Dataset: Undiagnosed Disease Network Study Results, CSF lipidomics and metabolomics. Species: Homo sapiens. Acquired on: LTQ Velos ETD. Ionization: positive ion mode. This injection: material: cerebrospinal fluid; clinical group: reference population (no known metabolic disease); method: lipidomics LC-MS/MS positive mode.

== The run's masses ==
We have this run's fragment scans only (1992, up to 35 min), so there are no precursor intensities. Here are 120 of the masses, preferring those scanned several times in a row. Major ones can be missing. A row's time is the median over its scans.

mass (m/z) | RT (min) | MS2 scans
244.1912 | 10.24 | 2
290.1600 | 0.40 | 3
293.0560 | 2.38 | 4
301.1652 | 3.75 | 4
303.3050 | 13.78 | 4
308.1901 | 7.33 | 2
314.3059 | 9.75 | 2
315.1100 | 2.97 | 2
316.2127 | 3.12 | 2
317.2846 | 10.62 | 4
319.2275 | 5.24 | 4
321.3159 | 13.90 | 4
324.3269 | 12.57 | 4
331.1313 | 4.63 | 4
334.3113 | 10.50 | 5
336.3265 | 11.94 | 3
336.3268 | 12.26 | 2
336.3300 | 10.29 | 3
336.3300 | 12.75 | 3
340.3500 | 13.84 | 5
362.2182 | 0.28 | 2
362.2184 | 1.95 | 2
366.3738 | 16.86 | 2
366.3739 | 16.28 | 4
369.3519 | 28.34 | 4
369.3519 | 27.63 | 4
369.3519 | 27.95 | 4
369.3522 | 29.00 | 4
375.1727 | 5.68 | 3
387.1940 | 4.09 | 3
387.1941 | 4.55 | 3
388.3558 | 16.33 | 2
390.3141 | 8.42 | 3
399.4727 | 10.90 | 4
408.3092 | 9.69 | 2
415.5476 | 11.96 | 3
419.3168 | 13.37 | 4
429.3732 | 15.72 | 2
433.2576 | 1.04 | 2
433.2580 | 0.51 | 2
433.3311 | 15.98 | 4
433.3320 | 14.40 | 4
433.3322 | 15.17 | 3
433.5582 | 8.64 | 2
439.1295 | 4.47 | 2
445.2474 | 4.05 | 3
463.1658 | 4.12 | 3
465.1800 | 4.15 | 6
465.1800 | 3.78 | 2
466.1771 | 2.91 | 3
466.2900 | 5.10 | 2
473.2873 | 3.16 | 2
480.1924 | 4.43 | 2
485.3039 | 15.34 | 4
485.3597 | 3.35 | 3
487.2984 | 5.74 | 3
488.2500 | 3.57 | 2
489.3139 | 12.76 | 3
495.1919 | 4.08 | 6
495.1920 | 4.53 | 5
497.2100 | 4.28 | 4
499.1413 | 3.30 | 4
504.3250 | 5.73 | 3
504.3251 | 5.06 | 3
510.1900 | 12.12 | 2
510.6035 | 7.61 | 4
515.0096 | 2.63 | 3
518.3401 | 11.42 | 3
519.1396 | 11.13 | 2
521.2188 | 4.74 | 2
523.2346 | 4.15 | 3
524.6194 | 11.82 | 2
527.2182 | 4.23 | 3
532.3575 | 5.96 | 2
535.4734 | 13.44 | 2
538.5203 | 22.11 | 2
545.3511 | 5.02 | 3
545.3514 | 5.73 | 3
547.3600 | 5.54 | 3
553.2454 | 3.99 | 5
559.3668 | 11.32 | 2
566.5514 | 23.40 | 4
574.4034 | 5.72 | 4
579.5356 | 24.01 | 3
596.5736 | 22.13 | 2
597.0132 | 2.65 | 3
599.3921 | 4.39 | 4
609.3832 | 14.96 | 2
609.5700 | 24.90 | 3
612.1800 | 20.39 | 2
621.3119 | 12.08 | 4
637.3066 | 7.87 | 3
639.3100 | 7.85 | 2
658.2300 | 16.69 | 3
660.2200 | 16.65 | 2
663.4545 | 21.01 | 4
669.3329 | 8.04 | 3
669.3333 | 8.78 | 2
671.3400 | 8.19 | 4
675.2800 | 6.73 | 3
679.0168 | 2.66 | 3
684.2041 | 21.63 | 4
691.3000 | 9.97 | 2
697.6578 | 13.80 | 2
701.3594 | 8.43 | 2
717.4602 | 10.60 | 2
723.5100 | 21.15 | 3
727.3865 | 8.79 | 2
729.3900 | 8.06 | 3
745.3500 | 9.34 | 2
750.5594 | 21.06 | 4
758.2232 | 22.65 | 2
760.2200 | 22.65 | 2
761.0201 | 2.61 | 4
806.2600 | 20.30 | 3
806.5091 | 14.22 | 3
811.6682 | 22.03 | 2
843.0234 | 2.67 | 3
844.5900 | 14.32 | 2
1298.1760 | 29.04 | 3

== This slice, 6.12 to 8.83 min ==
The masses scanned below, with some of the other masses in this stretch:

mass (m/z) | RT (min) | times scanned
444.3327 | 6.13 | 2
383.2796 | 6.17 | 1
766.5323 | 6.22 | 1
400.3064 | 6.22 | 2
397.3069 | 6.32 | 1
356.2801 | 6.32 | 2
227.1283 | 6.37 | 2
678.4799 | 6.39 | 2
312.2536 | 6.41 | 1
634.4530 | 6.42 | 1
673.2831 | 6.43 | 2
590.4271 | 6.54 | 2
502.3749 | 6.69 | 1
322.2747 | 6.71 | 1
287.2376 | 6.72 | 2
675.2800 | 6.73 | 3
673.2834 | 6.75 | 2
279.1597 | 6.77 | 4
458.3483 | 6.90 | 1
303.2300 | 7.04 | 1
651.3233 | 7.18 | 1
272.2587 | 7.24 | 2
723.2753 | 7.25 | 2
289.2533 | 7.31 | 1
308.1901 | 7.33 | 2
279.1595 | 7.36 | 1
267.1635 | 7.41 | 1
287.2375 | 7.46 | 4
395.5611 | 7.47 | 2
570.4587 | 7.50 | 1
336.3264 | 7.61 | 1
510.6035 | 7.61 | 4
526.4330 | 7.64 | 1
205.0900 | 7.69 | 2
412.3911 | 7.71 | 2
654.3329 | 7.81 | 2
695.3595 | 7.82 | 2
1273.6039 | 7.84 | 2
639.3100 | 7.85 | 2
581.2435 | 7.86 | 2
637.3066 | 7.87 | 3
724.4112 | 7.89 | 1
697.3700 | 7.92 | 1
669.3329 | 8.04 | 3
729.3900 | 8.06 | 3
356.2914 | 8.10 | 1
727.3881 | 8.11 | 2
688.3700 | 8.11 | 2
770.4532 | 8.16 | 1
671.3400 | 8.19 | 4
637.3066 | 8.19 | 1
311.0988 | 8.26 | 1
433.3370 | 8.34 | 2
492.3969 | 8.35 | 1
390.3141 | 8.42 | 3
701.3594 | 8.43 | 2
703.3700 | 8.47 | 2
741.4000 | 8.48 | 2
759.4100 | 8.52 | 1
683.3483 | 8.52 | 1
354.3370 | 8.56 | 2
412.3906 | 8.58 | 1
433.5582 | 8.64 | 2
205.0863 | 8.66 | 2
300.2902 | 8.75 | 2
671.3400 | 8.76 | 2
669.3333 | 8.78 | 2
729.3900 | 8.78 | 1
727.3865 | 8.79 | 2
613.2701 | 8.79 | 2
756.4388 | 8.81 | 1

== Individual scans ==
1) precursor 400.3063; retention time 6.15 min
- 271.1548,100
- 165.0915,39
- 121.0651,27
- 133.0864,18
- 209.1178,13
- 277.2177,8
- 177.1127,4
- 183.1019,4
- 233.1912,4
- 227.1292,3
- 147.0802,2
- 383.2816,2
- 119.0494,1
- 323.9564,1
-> Tentatively Triton X-45(n=4), CC(C)(C)CC(C)(C)c1ccc(OCCOCCOCCOCCO)cc1 (C22H38O5, [M+NH4]+).
Peak formulas, by exact mass: 121.0651 C8H9O+ | 165.0915 C10H13O2+ | 209.1178 C12H17O3+ | 271.1548 C14H23O5+
Chance of each structure for C22H38O5 [M+NH4]+: Triton X-45(n=4), CC(C)(C)CC(C)(C)c1ccc(OCCOCCOCCOCCO)cc1, p=0.64 | CCCCCC(C)(C)c1ccc(OCCOCCOCCOCCO)cc1, p=0.04 | not listed, p=0.32

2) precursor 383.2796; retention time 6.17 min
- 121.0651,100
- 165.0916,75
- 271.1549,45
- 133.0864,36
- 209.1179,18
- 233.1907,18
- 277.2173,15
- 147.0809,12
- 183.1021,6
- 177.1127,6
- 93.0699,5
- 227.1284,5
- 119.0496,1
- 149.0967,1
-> Appears at about the same time as scan 1, and the two masses fit one molecule, C22H38O5, as [M+NH4]+ there and [M+H]+ here. That would make the ion C22H39O5+.
Peak formulas, by exact mass: 93.0699 C7H9+ | 121.0651 C8H9O+ | 147.0809 C10H11O+ | 165.0916 C10H13O2+ | 183.1021 C10H15O3+ | 209.1179 C12H17O3+ | 227.1284 C12H19O4+ | 233.1907 C16H25O+ | 271.1549 C14H23O5+ | 277.2173 C18H29O2+

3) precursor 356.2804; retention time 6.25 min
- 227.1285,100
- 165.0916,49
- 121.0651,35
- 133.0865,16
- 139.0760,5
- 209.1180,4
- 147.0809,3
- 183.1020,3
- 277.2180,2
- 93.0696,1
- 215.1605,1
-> The ion is C20H38NO4+.
Peak formulas, by exact mass: 121.0651 C8H9O+ | 139.0760 C8H11O2+ | 165.0916 C10H13O2+ | 227.1285 C12H19O4+

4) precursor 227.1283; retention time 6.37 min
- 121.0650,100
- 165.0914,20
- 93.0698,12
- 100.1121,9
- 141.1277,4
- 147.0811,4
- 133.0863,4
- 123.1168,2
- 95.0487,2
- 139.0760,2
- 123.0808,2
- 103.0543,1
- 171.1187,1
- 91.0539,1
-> C12H19O4+; most likely C12H18O4 as [M+H]+. No structure assigned.
Peak formulas, by exact mass: 93.0698 C7H9+ | 121.0650 C8H9O+ | 141.1277 C9H17O+ (loss of C3H2O3) | 165.0914 C10H13O2+ (loss of C2H6O2)
Chance of each structure for C12H18O4 [M+H]+: 2-[2-(2-phenoxyethoxy)ethoxy]ethanol, OCCOCCOCCOc1ccccc1, p=0.24 | not listed, p=0.76

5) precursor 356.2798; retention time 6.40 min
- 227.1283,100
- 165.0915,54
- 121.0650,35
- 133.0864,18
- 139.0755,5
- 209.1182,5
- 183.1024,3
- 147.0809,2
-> The ion is C20H38NO4+.
Peak formulas, by exact mass: 121.0650 C8H9O+ | 139.0755 C8H11O2+ | 165.0915 C10H13O2+ | 227.1283 C12H19O4+

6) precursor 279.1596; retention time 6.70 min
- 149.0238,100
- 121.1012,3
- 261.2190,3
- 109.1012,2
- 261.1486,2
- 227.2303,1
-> C16H23O4+; most likely C16H22O4 as [M+H]+. No structure assigned. Class: Benzene and substituted derivatives.
Peak formulas, by exact mass: 149.0238 C8H5O3+

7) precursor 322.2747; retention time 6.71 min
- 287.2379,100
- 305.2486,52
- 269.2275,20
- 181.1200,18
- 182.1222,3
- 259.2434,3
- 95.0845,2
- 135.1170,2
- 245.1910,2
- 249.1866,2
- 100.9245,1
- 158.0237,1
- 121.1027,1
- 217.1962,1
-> C20H36NO2+; most likely C20H32O2 as [M+NH4]+. No structure assigned.
Peak formulas, by exact mass: 269.2275 C20H29+ (loss of 2 H2O + NH3) | 287.2379 C20H31O+ (loss of H2O + NH3) | 305.2486 C20H33O2+ (loss of NH3)

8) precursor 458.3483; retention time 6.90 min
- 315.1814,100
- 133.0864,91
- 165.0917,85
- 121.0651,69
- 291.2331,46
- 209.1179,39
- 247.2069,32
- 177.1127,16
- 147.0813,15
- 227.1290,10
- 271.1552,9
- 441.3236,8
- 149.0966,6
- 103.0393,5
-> C25H48NO6+; most likely C25H44O6 as [M+NH4]+. No structure assigned.
Peak formulas, by exact mass: 103.0393 C4H7O3+ | 121.0651 C8H9O+ | 147.0813 C10H11O+ | 149.0966 C10H13O+ | 165.0917 C10H13O2+ | 209.1179 C12H17O3+ | 227.1290 C12H19O4+ | 247.2069 C17H27O+ | 271.1552 C14H23O5+ | 315.1814 C16H27O6+ | 441.3236 C25H45O6+ (loss of NH3)
Chance of each structure for C25H44O6 [M+NH4]+: CCCCCCC(C)(C)c1ccc(OCCOCCOCCOCCOCCO)cc1, p=0.43 | CCCCCCCCCc1ccc(OCCOCCOCCOCCOCCO)cc1, p=0.11 | CCCCCC(C)(CC)c1ccc(OCCOCCOCCOCCOCCO)cc1, p=0.04 | CCC(C)CCC(CC)c1ccc(OCCOCCOCCOCCOCCO)cc1, p=0.04 | not listed, p=0.38

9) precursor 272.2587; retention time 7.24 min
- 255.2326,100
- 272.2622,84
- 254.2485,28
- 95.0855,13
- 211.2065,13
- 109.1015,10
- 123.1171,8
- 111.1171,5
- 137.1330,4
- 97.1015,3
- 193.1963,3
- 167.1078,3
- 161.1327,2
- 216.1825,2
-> Tentative: Myristoyl Ethanolamide (C16H33NO2, [M+H]+), C(CCCCCCC)CCCCCC(=O)NCCO, or a close isomer. In shorthand, NAE 14:0. Chain, branch and double-bond positions are not determined.
Peak formulas, by exact mass: 95.0855 C7H11+ | 97.1015 C7H13+ | 109.1015 C8H13+ | 111.1171 C8H15+ | 123.1171 C9H15+ | 211.2065 C14H27O+ (loss of C2H7NO) | 254.2485 C16H32NO+ (loss of H2O) | 255.2326 C16H31O2+ (loss of NH3) | 272.2622 C16H34NO2+ (precursor)

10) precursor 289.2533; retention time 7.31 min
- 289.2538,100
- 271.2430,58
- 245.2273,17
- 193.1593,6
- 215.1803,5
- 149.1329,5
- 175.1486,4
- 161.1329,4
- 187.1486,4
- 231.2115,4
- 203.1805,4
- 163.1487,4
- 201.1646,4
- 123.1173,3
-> The ion is C20H33O+.
Peak formulas, by exact mass: 123.1173 C9H15+ | 149.1329 C11H17+ | 161.1329 C12H17+ | 163.1487 C12H19+ | 175.1486 C13H19+ | 187.1486 C14H19+ | 193.1593 C13H21O+ (loss of C7H12) | 201.1646 C15H21+ (loss of C5H12O) | 203.1805 C15H23+ (loss of C5H10O) | 215.1803 C16H23+ (loss of C4H10O) | 231.2115 C17H27+ (loss of C3H6O) | 245.2273 C18H29+ (loss of C2H4O) | 271.2430 C20H31+ (loss of H2O) | 289.2538 C20H33O+ (precursor)

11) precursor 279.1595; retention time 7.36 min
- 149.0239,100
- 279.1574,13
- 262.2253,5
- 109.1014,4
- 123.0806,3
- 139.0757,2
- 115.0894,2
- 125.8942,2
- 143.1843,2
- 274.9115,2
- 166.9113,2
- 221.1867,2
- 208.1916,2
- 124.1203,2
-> C16H23O4+; most likely C16H22O4 as [M+H]+. No structure assigned.
Peak formulas, by exact mass: 149.0239 C8H5O3+ | 279.1574 C16H23O4+ (precursor)
Chance of each structure for C16H22O4 [M+H]+: Dibutyl phthalate, CCCCOC(=O)c1ccccc1C(=O)OCCCC, p=0.22 | Octyl hydrogen phthalate, CCCCCCCCOC(=O)c1ccccc1C(=O)O, p=0.05 | Diisobutyl phthalate, CC(C)COC(=O)c1ccccc1C(=O)OCC(C)C, p=0.03 | not listed, p=0.70

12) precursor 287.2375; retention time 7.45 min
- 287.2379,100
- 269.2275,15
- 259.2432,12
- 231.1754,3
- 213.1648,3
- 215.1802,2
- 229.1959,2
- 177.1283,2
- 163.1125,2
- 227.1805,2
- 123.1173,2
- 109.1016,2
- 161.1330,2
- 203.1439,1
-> The ion is C20H31O+.
Peak formulas, by exact mass: 109.1016 C8H13+ | 123.1173 C9H15+ | 161.1330 C12H17+ | 163.1125 C11H15O+ | 177.1283 C12H17O+ | 203.1439 C14H19O+ (loss of C6H12) | 213.1648 C16H21+ (loss of C4H10O) | 215.1802 C16H23+ (loss of C4H8O) | 227.1805 C17H23+ (loss of C3H8O) | 229.1959 C17H25+ (loss of C3H6O) | 231.1754 C16H23O+ (loss of C4H8) | 259.2432 C19H31+ (loss of CO) | 269.2275 C20H29+ (loss of H2O) | 287.2379 C20H31O+ (precursor)

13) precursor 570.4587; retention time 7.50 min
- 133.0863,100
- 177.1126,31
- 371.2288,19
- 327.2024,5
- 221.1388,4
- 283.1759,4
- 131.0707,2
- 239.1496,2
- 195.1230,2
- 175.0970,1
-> C29H64NO9+; most likely C29H60O9 as [M+NH4]+. No structure assigned.
Peak formulas, by exact mass: 133.0863 C6H13O3+ | 177.1126 C8H17O4+ | 221.1388 C10H21O5+ | 283.1759 C12H27O7+ | 327.2024 C14H31O8+ | 371.2288 C16H35O9+
Chance of each structure for C29H60O9 [M+NH4]+: CCCCCCCCCCCC(C)OCCOCCOCCOCCOCCOCCOCCOCCO, p=0.27 | CCCCCCCCCCCCCOCCOCCOCCOCCOCCOCCOCCOCCO, p=0.18 | not listed, p=0.55

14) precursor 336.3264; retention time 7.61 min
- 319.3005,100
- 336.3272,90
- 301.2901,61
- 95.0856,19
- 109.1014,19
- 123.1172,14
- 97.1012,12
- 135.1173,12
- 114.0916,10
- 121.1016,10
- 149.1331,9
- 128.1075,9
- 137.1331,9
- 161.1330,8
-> The ion is C22H42NO+.
Peak formulas, by exact mass: 95.0856 C7H11+ | 97.1012 C7H13+ | 109.1014 C8H13+ | 114.0916 C6H12NO+ | 121.1016 C9H13+ | 123.1172 C9H15+ | 128.1075 C7H14NO+ | 135.1173 C10H15+ | 137.1331 C10H17+ | 149.1331 C11H17+ | 161.1330 C12H17+ | 301.2901 C22H37+ (loss of H2O + NH3) | 319.3005 C22H39O+ (loss of NH3) | 336.3272 C22H42NO+ (precursor)

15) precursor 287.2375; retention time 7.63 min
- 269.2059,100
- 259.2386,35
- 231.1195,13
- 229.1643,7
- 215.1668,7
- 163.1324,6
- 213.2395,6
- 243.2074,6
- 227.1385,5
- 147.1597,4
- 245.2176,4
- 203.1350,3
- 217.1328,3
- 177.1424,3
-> Tentative composition C20H31O+. This scan alone may not settle the call. Some main peaks are unassigned, so the spectrum may be mixed.

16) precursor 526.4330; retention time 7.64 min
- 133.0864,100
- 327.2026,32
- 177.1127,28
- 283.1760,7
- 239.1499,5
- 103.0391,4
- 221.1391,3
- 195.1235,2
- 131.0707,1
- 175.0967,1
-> C27H60NO8+; most likely C27H56O8 as [M+NH4]+. No structure assigned.
Peak formulas, by exact mass: 239.1499 C10H23O6+ | 283.1760 C12H27O7+ | 327.2026 C14H31O8+
Chance of each structure for C27H56O8 [M+NH4]+: CCCCCCCCCCCCCOCCOCCOCCOCCOCCOCCOCCO, p=0.17 | CCCCCCCCCCCC(C)OCCOCCOCCOCCOCCOCCOCCO (in silico), p=0.09 | not listed, p=0.74

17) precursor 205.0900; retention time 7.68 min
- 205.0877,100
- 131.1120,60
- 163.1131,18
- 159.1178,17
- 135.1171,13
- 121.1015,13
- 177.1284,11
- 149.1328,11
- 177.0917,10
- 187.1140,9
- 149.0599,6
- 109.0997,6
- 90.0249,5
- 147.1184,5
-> No confident formula. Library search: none.

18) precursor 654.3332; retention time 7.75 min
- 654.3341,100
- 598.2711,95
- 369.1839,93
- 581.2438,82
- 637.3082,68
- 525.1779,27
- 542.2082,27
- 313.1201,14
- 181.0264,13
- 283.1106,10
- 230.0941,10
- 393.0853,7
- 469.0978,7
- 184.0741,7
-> Tentative composition C33H54NO8P2+. This spectrum alone may not be enough to confirm it.
Peak formulas, by exact mass: 181.0264 C5H10O5P+ | 184.0741 C5H15NO4P+ | 230.0941 C10H17NO3P+ | 283.1106 C14H20O4P+ | 313.1201 C15H22O5P+ | 369.1839 C19H30O5P+ | 542.2082 C25H38NO8P2+ | 581.2438 C29H43O8P2+ (loss of C4H11N) | 598.2711 C29H46NO8P2+ (loss of C4H8) | 637.3082 C33H51O8P2+ (loss of NH3) | 654.3341 C33H54NO8P2+ (precursor)

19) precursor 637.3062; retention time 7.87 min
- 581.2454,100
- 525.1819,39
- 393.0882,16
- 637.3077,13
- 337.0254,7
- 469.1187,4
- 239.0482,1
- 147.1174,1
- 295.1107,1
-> Tentative composition C33H51O8P2+. Another ion of the same compound would help confirm this.
Peak formulas, by exact mass: 337.0254 C11H15O8P2+ | 393.0882 C15H23O8P2+ | 469.1187 C21H27O8P2+ | 525.1819 C25H35O8P2+ | 581.2454 C29H43O8P2+ (loss of C4H8) | 637.3077 C33H51O8P2+ (precursor)

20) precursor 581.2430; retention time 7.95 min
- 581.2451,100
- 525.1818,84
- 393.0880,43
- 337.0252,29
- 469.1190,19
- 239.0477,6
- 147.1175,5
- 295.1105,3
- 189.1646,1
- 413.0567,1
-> Mass differences fit C4H8 to 525.1818. By mass alone: 147.1175 C11H15+. Formula candidates: C23H42NaO15+ 0.41; C29H43O8P2+ 0.09. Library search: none.

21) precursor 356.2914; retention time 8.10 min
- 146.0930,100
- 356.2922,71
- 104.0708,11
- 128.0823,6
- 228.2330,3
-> C19H38N3O3+; most likely C19H37N3O3 as [M+H]+. No structure assigned.
Peak formulas, by exact mass: 104.0708 C4H10NO2+ | 128.0823 C5H10N3O+ | 146.0930 C5H12N3O2+ | 356.2922 C19H38N3O3+ (precursor)
Chance of each structure for C19H37N3O3 [M+H]+: CCCCCCCCCCCCCC(=O)NC(=N)N(C)CC(=O)OC (in silico), p=0.15 | not listed, p=0.85

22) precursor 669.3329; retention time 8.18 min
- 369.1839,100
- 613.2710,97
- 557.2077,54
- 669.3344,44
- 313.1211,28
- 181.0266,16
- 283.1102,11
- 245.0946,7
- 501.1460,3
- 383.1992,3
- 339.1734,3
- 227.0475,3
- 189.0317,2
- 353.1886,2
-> Mass differences fit C4H8 to 613.2710. Formula candidates: C34H55O9P2+ 0.31. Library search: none.

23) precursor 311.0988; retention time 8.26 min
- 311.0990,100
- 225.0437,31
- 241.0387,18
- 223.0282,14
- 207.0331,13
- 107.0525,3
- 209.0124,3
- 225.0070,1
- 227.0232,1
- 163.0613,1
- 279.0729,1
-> Likely siloxane background ion.

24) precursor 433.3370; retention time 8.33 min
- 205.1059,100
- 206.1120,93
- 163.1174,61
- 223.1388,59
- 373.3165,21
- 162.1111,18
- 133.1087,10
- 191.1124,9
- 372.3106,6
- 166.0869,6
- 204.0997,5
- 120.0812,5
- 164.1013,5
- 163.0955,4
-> Mass differences fit C2H4O2 to 373.3165. By mass alone: 166.0869 C9H12NO2+, 120.0812 C8H10N+. No confident formula. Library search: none.

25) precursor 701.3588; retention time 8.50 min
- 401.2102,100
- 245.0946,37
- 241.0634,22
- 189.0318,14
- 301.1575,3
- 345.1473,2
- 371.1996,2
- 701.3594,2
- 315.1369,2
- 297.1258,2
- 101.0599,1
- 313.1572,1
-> Tentative composition C35H59O10P2+.
Peak formulas, by exact mass: 189.0318 C7H10O4P+ | 241.0634 C11H14O4P+ | 245.0946 C11H18O4P+ | 401.2102 C20H34O6P+ | 701.3594 C35H59O10P2+ (precursor)

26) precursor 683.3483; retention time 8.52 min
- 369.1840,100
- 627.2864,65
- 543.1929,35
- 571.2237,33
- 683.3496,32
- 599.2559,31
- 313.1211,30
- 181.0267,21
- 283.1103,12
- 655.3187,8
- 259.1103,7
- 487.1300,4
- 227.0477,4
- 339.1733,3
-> Tentative composition C35H57O9P2+. Another ion of the same compound would help confirm this.
Peak formulas, by exact mass: 181.0267 C5H10O5P+ | 259.1103 C12H20O4P+ | 283.1103 C14H20O4P+ | 313.1211 C15H22O5P+ | 369.1840 C19H30O5P+ | 487.1300 C21H29O9P2+ | 543.1929 C25H37O9P2+ | 571.2237 C27H41O9P2+ | 599.2559 C29H45O9P2+ (loss of C6H12) | 627.2864 C31H49O9P2+ (loss of C4H8) | 655.3187 C33H53O9P2+ (loss of C2H4) | 683.3496 C35H57O9P2+ (precursor)

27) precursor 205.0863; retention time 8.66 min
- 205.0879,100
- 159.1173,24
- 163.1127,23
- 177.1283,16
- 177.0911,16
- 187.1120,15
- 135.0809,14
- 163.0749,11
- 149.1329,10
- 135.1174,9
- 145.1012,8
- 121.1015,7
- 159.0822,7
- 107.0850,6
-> Tentative composition C12H13O3+. This scan alone may not settle the call.

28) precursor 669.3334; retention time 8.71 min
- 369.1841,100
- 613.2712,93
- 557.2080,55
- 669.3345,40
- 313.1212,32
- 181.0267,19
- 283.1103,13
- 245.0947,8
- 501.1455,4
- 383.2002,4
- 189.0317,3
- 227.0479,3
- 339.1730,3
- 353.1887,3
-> Mass differences fit C4H8 to 613.2712. Formula candidates: C34H55O9P2+ 0.18. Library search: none.

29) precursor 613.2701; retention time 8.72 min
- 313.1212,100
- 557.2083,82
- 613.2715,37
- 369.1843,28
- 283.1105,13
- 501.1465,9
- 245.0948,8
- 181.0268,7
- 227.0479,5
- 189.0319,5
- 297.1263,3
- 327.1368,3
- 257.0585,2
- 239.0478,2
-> Mass differences fit C4H8 to 557.2083. Formula candidates: C30H47O9P2+ 0.32. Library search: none.

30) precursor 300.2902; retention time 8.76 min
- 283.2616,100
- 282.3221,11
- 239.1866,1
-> The ion is C18H38NO2+.

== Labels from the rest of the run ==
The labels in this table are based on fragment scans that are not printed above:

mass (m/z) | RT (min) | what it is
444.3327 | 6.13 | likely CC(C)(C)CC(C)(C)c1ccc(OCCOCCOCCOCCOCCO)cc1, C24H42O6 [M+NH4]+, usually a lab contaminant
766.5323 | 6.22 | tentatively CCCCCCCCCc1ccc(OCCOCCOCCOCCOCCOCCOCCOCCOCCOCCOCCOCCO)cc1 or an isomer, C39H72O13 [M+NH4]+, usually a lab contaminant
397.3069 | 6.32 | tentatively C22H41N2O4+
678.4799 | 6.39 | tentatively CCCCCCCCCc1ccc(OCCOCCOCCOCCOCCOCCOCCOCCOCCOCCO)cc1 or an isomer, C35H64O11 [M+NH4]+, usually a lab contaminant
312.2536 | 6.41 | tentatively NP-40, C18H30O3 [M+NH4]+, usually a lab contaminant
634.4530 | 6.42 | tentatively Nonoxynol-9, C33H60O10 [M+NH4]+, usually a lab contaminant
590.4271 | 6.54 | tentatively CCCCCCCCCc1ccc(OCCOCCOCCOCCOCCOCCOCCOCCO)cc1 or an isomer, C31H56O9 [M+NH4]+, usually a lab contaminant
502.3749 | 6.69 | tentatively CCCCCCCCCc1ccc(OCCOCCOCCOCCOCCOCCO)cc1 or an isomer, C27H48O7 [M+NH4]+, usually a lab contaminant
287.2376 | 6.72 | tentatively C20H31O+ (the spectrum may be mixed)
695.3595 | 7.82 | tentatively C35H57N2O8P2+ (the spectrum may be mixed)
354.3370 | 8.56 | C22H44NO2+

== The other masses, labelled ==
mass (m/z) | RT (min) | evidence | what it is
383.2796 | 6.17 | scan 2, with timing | probably [M+H]+ of the molecule that gives 400.3064 (tentatively Triton X-45(n=4)), usually a lab contaminant
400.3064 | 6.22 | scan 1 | tentatively Triton X-45(n=4), C22H38O5 [M+NH4]+, usually a lab contaminant
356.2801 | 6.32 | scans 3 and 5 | C20H38NO4+
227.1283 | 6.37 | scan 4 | probably C12H18O4 [M+H]+
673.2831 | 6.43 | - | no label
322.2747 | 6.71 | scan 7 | probably C20H32O2 [M+NH4]+
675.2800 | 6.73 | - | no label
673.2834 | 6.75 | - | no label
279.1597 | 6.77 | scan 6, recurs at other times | probably C16H22O4 [M+H]+ (perhaps background, or a peak's tail)
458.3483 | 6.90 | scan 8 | probably C25H44O6 [M+NH4]+, in a PEG-type series, so probably a contaminant
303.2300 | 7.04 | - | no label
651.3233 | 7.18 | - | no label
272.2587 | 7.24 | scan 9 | tentatively Myristoyl Ethanolamide or an isomer, C16H33NO2 [M+H]+
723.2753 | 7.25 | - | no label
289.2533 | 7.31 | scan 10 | C20H33O+
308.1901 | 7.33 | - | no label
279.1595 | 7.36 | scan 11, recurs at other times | probably C16H22O4 [M+H]+ (perhaps background, or a peak's tail)
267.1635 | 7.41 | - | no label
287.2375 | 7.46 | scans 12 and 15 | C20H31O+
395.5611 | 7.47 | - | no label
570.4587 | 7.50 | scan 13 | probably C29H60O9 [M+NH4]+
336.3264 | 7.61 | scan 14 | C22H42NO+
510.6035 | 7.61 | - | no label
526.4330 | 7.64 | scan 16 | probably C27H56O8 [M+NH4]+
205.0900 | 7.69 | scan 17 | no label
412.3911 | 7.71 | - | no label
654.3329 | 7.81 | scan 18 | tentatively C33H54NO8P2+
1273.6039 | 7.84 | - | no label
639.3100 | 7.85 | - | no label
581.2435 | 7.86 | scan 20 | no label
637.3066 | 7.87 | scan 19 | tentatively C33H51O8P2+
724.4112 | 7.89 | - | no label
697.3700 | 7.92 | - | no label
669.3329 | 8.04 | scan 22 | no label
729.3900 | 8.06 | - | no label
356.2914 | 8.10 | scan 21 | probably C19H37N3O3 [M+H]+
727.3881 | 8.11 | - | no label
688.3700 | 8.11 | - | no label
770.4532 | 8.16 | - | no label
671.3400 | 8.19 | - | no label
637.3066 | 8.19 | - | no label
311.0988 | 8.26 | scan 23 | probably a siloxane background ion
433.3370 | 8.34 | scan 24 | no label
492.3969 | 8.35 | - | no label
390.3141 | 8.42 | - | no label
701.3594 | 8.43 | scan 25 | tentatively C35H59O10P2+
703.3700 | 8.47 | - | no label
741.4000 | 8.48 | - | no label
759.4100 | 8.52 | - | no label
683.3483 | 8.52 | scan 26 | tentatively C35H57O9P2+
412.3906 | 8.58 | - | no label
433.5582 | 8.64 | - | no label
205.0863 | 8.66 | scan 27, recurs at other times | tentatively C12H13O3+ (perhaps background, or a peak's tail)
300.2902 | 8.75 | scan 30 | probably C18H38NO2+
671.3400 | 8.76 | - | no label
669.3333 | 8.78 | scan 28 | no label
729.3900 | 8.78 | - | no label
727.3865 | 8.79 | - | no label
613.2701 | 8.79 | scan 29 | no label
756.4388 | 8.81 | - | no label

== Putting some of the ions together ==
- At 6.22 min, 2 masses probably come from one molecule, tentatively Triton X-45(n=4) (C22H38O5), usually a lab contaminant: 400.3064 [M+NH4]+ and 383.2796 [M+H]+.